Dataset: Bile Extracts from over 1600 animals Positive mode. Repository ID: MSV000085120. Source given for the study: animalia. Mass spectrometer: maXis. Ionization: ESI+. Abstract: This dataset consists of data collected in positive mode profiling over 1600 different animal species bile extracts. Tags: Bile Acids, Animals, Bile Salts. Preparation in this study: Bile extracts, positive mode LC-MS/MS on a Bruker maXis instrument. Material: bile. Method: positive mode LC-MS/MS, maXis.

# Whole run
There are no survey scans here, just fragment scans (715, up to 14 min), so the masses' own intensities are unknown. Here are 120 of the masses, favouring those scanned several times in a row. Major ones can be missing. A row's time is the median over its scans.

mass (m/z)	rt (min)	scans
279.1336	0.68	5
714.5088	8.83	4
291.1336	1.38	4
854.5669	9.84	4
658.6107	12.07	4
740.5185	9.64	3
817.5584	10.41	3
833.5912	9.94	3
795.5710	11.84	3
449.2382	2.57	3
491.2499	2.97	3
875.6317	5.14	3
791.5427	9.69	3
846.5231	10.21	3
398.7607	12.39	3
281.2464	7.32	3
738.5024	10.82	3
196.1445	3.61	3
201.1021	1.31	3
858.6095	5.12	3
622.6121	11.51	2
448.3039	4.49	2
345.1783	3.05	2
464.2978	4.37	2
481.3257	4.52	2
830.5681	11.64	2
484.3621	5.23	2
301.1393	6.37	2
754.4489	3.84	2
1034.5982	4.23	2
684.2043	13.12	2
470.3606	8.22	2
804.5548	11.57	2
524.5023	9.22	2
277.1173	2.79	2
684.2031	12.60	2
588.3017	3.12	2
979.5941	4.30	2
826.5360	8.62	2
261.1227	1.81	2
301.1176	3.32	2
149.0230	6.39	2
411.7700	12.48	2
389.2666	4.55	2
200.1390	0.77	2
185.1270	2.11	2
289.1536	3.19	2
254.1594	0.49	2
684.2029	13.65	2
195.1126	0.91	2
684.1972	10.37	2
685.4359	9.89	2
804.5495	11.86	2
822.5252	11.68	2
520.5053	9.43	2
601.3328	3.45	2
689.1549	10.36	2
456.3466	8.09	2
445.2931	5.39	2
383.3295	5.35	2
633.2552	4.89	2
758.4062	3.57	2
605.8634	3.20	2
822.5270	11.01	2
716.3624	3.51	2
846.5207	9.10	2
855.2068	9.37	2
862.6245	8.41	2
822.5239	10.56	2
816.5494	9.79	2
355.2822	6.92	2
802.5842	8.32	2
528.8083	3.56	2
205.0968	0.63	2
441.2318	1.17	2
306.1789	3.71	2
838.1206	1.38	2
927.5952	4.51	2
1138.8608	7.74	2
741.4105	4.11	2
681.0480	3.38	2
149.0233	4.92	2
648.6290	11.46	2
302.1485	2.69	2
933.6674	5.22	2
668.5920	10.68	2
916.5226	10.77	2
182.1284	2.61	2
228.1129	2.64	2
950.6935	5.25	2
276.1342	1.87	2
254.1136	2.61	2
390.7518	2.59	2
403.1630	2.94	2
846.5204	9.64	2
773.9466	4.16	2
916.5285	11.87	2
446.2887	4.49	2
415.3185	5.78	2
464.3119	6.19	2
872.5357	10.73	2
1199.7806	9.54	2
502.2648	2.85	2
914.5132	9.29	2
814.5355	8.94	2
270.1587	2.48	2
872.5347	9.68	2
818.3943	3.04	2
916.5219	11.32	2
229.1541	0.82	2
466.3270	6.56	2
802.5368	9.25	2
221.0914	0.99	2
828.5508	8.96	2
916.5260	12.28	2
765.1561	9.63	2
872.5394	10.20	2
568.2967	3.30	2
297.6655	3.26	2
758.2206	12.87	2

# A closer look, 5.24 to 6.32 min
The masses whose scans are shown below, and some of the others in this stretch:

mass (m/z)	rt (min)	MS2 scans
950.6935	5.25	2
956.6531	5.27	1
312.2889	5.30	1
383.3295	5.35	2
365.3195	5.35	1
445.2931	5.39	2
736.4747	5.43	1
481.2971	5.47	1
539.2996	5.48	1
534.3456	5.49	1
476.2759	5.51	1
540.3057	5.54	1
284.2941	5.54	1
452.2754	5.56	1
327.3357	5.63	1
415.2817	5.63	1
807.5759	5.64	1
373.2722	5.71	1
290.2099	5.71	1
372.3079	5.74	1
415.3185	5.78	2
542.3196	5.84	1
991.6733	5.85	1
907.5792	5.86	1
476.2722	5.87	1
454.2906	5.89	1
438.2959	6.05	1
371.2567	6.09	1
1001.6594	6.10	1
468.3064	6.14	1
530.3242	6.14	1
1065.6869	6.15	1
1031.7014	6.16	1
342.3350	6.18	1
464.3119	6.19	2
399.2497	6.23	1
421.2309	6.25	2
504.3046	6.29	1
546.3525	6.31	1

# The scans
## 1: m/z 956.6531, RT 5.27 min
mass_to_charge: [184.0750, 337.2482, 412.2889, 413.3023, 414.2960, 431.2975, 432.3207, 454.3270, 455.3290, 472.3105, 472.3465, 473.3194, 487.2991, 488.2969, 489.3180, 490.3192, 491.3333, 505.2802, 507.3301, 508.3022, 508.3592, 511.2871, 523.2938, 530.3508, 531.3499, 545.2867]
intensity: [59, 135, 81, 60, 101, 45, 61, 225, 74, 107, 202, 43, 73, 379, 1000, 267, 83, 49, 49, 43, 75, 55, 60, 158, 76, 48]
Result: Ion formula probably C54H92NaO12+. The selected precursor is its M+1 isotope peak.

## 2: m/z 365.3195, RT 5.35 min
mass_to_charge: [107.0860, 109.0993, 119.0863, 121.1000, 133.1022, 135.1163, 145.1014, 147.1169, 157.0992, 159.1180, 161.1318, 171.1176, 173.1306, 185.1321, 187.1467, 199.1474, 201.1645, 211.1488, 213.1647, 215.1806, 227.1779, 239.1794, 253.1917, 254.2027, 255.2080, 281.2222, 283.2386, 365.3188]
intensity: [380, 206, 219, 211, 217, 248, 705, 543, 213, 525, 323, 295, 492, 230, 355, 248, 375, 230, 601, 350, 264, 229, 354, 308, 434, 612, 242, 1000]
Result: Ion formula probably C27H41+.
Annotated peaks: 365.3188 C27H41+ (precursor) | 283.2386 C21H31+ (loss of C6H10) | 255.2080 C19H27+ | 253.1917 C19H25+ | 239.1794 C18H23+ | 227.1779 C17H23+ | 215.1806 C16H23+ | 213.1647 C16H21+ | 211.1488 C16H19+ | 201.1645 C15H21+ | 199.1474 C15H19+ | 187.1467 C14H19+ | 185.1321 C14H17+ | 173.1306 C13H17+ | 171.1176 C13H15+ | 161.1318 C12H17+ | 157.0992 C12H13+ | 147.1169 C11H15+ | 145.1014 C11H13+ | 135.1163 C10H15+ | 133.1022 C10H13+ | 121.1000 C9H13+ | 119.0863 C9H11+ | 109.0993 C8H13+ | 107.0860 C8H11+

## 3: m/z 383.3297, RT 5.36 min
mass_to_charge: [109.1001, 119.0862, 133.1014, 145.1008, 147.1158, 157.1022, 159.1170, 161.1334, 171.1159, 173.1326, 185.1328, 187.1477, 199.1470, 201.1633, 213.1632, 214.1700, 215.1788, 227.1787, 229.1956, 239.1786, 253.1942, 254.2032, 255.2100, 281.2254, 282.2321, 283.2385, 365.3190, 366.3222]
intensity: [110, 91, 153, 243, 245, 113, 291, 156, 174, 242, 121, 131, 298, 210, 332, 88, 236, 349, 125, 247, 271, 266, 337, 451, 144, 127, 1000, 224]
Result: Ion C27H43O+, likely [M+H-2H2O]+ of C27H46O3; structure open.
Annotated peaks: 365.3190 C27H41+ (loss of H2O) | 283.2385 C21H31+ | 281.2254 C21H29+ | 255.2100 C19H27+ | 253.1942 C19H25+ | 239.1786 C18H23+ | 229.1956 C17H25+ | 227.1787 C17H23+ | 215.1788 C16H23+ | 213.1632 C16H21+ | 201.1633 C15H21+ | 199.1470 C15H19+ | 187.1477 C14H19+ | 185.1328 C14H17+ | 173.1326 C13H17+ | 171.1159 C13H15+ | 161.1334 C12H17+ | 159.1170 C12H15+ | 157.1022 C12H13+ | 147.1158 C11H15+ | 145.1008 C11H13+ | 133.1014 C10H13+ | 119.0862 C9H11+ | 109.1001 C8H13+
Chance of each structure for C27H46O3 [M+H-2H2O]+: CC(C)=CCCC(C)C1CCC2C3C(O)CC4CC(O)CCC4(C)C3CC(O)C12C (0.11) | none of these (0.89)

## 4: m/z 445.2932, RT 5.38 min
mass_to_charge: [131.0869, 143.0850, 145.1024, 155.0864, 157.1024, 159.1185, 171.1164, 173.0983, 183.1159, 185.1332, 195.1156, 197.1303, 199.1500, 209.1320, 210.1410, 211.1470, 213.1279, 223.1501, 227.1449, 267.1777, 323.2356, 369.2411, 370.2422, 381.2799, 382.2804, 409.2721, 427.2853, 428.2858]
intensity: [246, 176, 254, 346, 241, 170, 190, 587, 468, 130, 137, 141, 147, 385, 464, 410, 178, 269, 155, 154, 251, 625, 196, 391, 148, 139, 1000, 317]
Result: Ion formula C27H41O5+; adduct and structure open.
Annotated peaks: 427.2853 C27H39O4+ (loss of H2O) | 409.2721 C27H37O3+ (loss of 2 H2O) | 381.2799 C26H37O2+ (loss of CH2O2 + H2O) | 369.2411 C24H33O3+ (loss of C3H8O2) | 323.2356 C23H31O+ | 213.1279 C15H17O+ | 211.1470 C16H19+ | 209.1320 C16H17+ | 197.1303 C15H17+ | 195.1156 C15H15+ | 185.1332 C14H17+ | 183.1159 C14H15+ | 171.1164 C13H15+ | 155.0864 C12H11+ | 143.0850 C11H11+

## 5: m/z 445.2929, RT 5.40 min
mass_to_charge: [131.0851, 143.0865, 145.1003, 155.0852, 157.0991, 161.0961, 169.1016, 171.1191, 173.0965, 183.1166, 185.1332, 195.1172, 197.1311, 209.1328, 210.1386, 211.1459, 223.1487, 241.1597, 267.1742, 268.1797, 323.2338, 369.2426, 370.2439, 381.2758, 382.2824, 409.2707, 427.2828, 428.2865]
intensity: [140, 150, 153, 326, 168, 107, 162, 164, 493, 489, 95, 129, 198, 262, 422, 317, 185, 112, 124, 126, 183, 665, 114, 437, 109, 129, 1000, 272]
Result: Ion formula C27H41O5+; adduct and structure open.
Annotated peaks: 427.2828 C27H39O4+ (loss of H2O) | 409.2707 C27H37O3+ (loss of 2 H2O) | 381.2758 C26H37O2+ (loss of CH2O2 + H2O) | 369.2426 C24H33O3+ (loss of C3H8O2) | 323.2338 C23H31O+ | 267.1742 C19H23O+ | 241.1597 C17H21O+ | 223.1487 C17H19+ | 211.1459 C16H19+ | 209.1328 C16H17+ | 197.1311 C15H17+ | 195.1172 C15H15+ | 185.1332 C14H17+ | 183.1166 C14H15+ | 173.0965 C12H13O+ | 169.1016 C13H13+ | 161.0961 C11H13O+ | 157.0991 C12H13+ | 155.0852 C12H11+ | 145.1003 C11H13+ | 143.0865 C11H11+ | 131.0851 C10H11+

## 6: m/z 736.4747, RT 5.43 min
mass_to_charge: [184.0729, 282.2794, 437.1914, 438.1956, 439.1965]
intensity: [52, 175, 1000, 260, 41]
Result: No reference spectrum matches. Tentative formulas, best first: C37H71NO11P+ 0.10.

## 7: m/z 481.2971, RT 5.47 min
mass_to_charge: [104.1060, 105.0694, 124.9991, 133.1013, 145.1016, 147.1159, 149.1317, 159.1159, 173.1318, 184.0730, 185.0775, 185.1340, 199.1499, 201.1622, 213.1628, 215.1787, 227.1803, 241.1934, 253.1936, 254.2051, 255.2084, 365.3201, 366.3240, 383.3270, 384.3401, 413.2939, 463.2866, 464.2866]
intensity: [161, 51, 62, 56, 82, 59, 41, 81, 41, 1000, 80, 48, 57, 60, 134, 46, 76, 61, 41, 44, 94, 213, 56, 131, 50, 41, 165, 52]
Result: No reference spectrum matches. No formula scored well. Neutral losses: H2O to 463.2866. Fragments with one fitting formula: 133.1013 C10H13+, 104.1060 C5H14NO+.

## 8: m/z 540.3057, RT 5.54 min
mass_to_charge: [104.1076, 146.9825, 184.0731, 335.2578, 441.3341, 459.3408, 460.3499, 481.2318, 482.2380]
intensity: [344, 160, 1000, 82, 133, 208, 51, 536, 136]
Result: Ion formula C26H48NNaO7P+; adduct and structure open. Likely class: Glycerophospholipids.
Annotated peaks: 481.2318 C23H39NaO7P+ (loss of C3H9N) | 335.2578 C21H35O3+ | 104.1076 C5H14NO+

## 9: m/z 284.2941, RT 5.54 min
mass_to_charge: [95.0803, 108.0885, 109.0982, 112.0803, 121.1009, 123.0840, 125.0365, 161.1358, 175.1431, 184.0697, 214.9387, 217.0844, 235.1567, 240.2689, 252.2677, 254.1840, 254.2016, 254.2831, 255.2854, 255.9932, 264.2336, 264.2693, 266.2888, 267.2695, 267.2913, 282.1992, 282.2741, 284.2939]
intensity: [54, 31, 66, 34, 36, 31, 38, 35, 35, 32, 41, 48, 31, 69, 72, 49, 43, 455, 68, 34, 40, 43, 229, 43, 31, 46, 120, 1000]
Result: Ion formula probably C18H38NO+.

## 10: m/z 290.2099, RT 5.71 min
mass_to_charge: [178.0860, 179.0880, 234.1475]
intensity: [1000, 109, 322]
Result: Ion formula C18H28NO2+; adduct and structure open.
Annotated peaks: 234.1475 C14H20NO2+ (loss of C4H8) | 178.0860 C10H12NO2+

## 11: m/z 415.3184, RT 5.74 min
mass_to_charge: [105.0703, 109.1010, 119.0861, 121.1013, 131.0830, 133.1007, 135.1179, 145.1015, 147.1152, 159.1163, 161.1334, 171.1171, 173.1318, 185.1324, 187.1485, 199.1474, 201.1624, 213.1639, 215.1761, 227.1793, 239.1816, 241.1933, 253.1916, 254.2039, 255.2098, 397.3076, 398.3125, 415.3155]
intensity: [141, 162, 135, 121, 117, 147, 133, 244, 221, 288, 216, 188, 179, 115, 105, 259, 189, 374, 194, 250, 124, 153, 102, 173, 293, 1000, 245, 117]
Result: [M+H-2H2O]+, C27H46O5, CC(CCCC(C)C1CCC2C3C(O)CC4CC(O)CCC4(C)C3CC(O)C12C)C(=O)O, trihydroxycholestanoic acid [level 2].
Annotated peaks: 415.3155 C27H43O3+ (precursor) | 397.3076 C27H41O2+ (loss of H2O) | 255.2098 C19H27+ | 241.1933 C18H25+ | 227.1793 C17H23+ | 213.1639 C16H21+ | 201.1624 C15H21+ | 199.1474 C15H19+ | 187.1485 C14H19+ | 185.1324 C14H17+ | 173.1318 C13H17+ | 171.1171 C13H15+ | 161.1334 C12H17+ | 159.1163 C12H15+ | 147.1152 C11H15+ | 145.1015 C11H13+ | 135.1179 C10H15+ | 133.1007 C10H13+ | 121.1013 C9H13+ | 119.0861 C9H11+ | 109.1010 C8H13+ | 105.0703 C8H9+

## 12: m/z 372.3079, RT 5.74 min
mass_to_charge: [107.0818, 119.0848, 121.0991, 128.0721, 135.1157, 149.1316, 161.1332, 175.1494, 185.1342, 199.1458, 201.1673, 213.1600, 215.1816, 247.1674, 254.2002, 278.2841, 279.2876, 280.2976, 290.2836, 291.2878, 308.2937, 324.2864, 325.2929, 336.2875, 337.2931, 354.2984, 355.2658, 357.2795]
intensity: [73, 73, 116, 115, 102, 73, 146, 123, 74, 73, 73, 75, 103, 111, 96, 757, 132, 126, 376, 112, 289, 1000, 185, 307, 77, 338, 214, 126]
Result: Ion formula C21H42NO4+; adduct and structure open.
Annotated peaks: 354.2984 C21H40NO3+ (loss of H2O) | 336.2875 C21H38NO2+ (loss of 2 H2O) | 324.2864 C20H38NO2+ (loss of CH4O2) | 308.2937 C20H38NO+ (loss of CH2O2 + H2O) | 290.2836 C20H36N+ | 280.2976 C19H38N+ (loss of C2H4O4) | 278.2841 C19H36N+ (loss of C2H6O4) | 199.1458 C15H19+ | 161.1332 C12H17+ | 149.1316 C11H17+ | 135.1157 C10H15+ | 119.0848 C9H11+

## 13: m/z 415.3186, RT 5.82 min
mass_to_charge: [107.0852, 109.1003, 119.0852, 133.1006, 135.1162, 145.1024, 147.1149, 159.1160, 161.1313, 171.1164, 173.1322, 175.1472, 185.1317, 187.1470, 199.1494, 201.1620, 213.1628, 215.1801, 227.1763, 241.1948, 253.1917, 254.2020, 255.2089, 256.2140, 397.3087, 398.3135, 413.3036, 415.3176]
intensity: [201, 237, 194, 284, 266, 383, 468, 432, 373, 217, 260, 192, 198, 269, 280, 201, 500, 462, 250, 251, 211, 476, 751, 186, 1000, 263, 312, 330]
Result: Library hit: trihydroxycholestanoic acid; C27H46O5; [M+H-2H2O]+; CC(CCCC(C)C1CCC2C3C(O)CC4CC(O)CCC4(C)C3CC(O)C12C)C(=O)O.
Annotated peaks: 415.3176 C27H43O3+ (precursor) | 397.3087 C27H41O2+ (loss of H2O) | 255.2089 C19H27+ | 253.1917 C19H25+ | 241.1948 C18H25+ | 215.1801 C16H23+ | 213.1628 C16H21+ | 201.1620 C15H21+ | 187.1470 C14H19+ | 185.1317 C14H17+ | 175.1472 C13H19+ | 173.1322 C13H17+ | 171.1164 C13H15+ | 161.1313 C12H17+ | 159.1160 C12H15+ | 147.1149 C11H15+ | 135.1162 C10H15+ | 133.1006 C10H13+ | 119.0852 C9H11+ | 109.1003 C8H13+ | 107.0852 C8H11+

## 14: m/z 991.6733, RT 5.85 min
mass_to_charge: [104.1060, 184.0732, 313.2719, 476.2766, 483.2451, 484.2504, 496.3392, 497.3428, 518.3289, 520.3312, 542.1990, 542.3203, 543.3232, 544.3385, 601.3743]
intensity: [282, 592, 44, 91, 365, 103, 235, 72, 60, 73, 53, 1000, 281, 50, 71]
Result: Ion formula C48H101N2O14P2+; adduct and structure open.
Annotated peaks: 313.2719 C19H37O3+ | 104.1060 C5H14NO+

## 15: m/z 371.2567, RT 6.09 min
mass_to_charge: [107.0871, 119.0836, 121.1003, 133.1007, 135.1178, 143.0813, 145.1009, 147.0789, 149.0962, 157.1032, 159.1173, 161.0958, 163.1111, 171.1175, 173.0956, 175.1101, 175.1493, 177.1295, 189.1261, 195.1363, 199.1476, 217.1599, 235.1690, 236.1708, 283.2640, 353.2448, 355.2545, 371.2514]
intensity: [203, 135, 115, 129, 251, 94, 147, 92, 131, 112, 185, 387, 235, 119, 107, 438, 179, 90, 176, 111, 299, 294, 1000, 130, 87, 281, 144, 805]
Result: C24H34O3, [M+H]+, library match (level 2). SMILES CC(CCC(=O)O)C1CCC2C3=CC=C4CC(=O)CCC4(C)C3CCC21C.
Annotated peaks: 353.2448 C24H33O2+ (loss of H2O) | 235.1690 C15H23O2+ | 217.1599 C15H21O+ | 199.1476 C15H19+ | 195.1363 C12H19O2+ | 189.1261 C13H17O+ | 175.1101 C12H15O+ | 173.0956 C12H13O+ | 171.1175 C13H15+ | 163.1111 C11H15O+ | 161.0958 C11H13O+ | 159.1173 C12H15+ | 149.0962 C10H13O+ | 147.0789 C10H11O+ | 145.1009 C11H13+ | 135.1178 C10H15+ | 133.1007 C10H13+ | 121.1003 C9H13+ | 119.0836 C9H11+

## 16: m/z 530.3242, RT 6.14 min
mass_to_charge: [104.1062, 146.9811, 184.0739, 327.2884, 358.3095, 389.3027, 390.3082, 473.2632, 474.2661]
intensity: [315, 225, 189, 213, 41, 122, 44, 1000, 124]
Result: Ion formula C27H49NO7P+; adduct and structure open. This scan alone may not settle the call.
Annotated peaks: 473.2632 C24H42O7P+ (loss of C3H7N) | 389.3027 C25H41O3+ | 358.3095 C24H40NO+ | 327.2884 C20H39O3+ | 104.1062 C5H14NO+

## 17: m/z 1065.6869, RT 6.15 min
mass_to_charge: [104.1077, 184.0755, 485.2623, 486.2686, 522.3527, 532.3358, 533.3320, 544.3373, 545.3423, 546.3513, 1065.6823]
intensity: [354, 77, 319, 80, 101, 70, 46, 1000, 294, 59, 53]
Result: Ion formula C52H104N2NaO14P2+; adduct and structure open. Much of the strong signal is not assigned to this ion.

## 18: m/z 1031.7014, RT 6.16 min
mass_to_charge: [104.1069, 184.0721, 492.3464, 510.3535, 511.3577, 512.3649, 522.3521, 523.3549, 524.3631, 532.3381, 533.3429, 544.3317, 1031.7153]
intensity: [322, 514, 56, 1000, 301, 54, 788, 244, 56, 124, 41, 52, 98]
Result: Ion formula probably C49H106N2NaO14P2+. Another ion of the same compound would help confirm this.
Annotated peaks: 104.1069 C5H14NO+

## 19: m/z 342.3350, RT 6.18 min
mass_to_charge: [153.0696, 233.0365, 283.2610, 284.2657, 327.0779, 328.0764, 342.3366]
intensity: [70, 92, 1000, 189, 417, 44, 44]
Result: Tentatively hexadecanoylcholine, CCCCCCCCCCCCCCCC(=O)OCC[N+](C)(C)C or a related isomer (C21H44NO2, [M]+).
Annotated peaks: 342.3366 C21H44NO2+ (precursor) | 283.2610 C18H35O2+ (loss of C3H9N)

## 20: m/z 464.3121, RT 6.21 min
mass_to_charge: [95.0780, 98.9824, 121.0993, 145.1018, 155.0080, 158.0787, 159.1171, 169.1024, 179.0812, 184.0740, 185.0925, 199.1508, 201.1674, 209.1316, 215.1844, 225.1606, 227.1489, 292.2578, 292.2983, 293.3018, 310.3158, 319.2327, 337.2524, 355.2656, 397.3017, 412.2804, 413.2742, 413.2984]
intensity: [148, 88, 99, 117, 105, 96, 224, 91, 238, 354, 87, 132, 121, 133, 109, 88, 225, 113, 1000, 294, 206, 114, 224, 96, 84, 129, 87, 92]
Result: A weak lead: LPE O-18:2, C23H46NO6P, [M+H]+. This scan alone may not settle the call.
Annotated peaks: 412.2804 C19H43NO6P+ (loss of C4H4) | 292.2983 C20H38N+ | 225.1606 C10H26O3P+ | 209.1316 C16H17+ | 185.0925 C6H18O4P+ | 179.0812 C7H16O3P+ | 159.1171 C12H15+ | 145.1018 C11H13+ | 121.0993 C9H13+ | 98.9824 H4O4P+

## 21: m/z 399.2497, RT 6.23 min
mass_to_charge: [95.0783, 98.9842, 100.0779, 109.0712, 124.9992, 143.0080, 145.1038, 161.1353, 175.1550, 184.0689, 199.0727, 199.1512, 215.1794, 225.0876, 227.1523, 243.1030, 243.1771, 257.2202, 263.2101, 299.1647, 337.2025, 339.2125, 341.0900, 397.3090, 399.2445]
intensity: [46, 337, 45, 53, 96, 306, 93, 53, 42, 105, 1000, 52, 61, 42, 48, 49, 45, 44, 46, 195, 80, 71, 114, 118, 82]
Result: [M+H]+ of C18H39O7P; best candidate, uncertain: Tri(butoxyethyl)phosphate, CCCCOCCOP(=O)(OCCOCCCC)OCCOCCCC. Likely class: Organic phosphoric acids and derivatives.
Annotated peaks: 399.2445 C18H40O7P+ (precursor) | 225.0876 C8H18O5P+ | 215.1794 C16H23+ | 124.9992 C2H6O4P+ | 98.9842 H4O4P+
Chance of each structure for C18H39O7P [M+H]+: Tri(butoxyethyl)phosphate, CCCCOCCOP(=O)(OCCOCCCC)OCCOCCCC (0.73) | tris[1-(2-methylpropoxy)ethyl] phosphate, CC(C)COC(C)OP(=O)(OC(C)OCC(C)C)OC(C)OCC(C)C (0.12) | none of these (0.15)

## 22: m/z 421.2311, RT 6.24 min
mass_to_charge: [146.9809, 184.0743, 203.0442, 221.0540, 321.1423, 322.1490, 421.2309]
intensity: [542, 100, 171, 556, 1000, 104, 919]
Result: Ion C18H39NaO7P+, likely [M+Na]+ of C18H39O7P; structure open.
Annotated peaks: 421.2309 C18H39NaO7P+ (precursor) | 321.1423 C12H27NaO6P+ | 221.0540 C6H15NaO5P+ | 146.9809 C2H5NaO4P+
Chance of each structure for C18H39O7P [M+Na]+: Tri(butoxyethyl)phosphate, CCCCOCCOP(=O)(OCCOCCCC)OCCOCCCC (0.17) | none of these (0.83)

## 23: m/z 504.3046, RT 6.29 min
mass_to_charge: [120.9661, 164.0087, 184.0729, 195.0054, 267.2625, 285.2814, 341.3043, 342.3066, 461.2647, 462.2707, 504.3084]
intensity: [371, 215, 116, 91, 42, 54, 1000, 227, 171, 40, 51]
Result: Likely the lipid LPE 18:0 (C23H48NO7P, [M+Na]+).
Annotated peaks: 504.3084 C23H48NNaO7P+ (precursor) | 461.2647 C21H43NaO7P+ (loss of C2H5N) | 341.3043 C21H41O3+

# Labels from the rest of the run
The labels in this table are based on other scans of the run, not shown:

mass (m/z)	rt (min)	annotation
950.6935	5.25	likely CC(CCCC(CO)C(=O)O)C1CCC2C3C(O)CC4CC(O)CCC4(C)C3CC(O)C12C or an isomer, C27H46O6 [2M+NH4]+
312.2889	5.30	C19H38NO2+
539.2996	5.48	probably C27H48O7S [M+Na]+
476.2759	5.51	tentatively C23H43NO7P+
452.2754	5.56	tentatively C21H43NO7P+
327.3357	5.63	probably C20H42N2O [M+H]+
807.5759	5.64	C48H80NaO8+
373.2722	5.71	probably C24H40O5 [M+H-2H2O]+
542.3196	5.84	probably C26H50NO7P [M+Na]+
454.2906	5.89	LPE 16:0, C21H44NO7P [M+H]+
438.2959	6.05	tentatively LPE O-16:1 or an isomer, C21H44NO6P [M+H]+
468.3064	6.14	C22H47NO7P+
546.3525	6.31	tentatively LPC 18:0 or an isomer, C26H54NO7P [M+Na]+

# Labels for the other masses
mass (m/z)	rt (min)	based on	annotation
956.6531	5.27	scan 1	perhaps an isotope peak of C54H92NaO12+
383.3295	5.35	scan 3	probably C27H46O3 [M+H-2H2O]+
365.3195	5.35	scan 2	tentatively C27H41+
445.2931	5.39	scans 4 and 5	C27H41O5+
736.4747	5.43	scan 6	no label
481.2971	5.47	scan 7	no label
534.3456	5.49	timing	probably [M+NH4]+ of the molecule that gives 539.2996 (C27H48O7S)
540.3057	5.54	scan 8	C26H48NNaO7P+
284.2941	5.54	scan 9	tentatively C18H38NO+
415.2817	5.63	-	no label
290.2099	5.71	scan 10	C18H28NO2+
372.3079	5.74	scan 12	C21H42NO4+
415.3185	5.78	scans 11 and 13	putatively trihydroxycholestanoic acid, C27H46O5 [M+H-2H2O]+
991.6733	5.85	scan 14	C48H101N2O14P2+
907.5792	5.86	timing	probably [2M+H]+ of the molecule that gives 454.2906 (LPE 16:0)
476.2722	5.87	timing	probably [M+Na]+ of the molecule that gives 454.2906 (LPE 16:0)
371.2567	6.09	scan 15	putatively CC(CCC(=O)O)C1CCC2C3=CC=C4CC(=O)CCC4(C)C3CCC21C, C24H34O3 [M+H]+
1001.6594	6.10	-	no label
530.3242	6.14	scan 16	probably C27H49NO7P+
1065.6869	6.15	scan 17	probably C52H104N2NaO14P2+ (the spectrum may be mixed)
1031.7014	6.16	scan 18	tentatively C49H106N2NaO14P2+
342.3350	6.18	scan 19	tentatively hexadecanoylcholine or an isomer, C21H44NO2 [M]+
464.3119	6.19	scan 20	tentatively LPE O-18:2, C23H46NO6P [M+H]+
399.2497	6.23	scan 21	tentatively Tri(butoxyethyl)phosphate, C18H39O7P [M+H]+, usually a lab contaminant
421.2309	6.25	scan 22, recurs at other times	probably C18H39O7P [M+Na]+ (perhaps background, or a peak's tail)
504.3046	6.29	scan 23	likely LPE 18:0, C23H48NO7P [M+Na]+

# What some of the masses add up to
- At 5.48 min, 2 masses probably come from one molecule, C27H48O7S: 539.2996 [M+Na]+ and 534.3456 [M+NH4]+.
- At 5.89 min, 3 masses probably come from one molecule, LPE 16:0 (C21H44NO7P): 454.2906 [M+H]+, 476.2722 [M+Na]+ and 907.5792 [2M+H]+.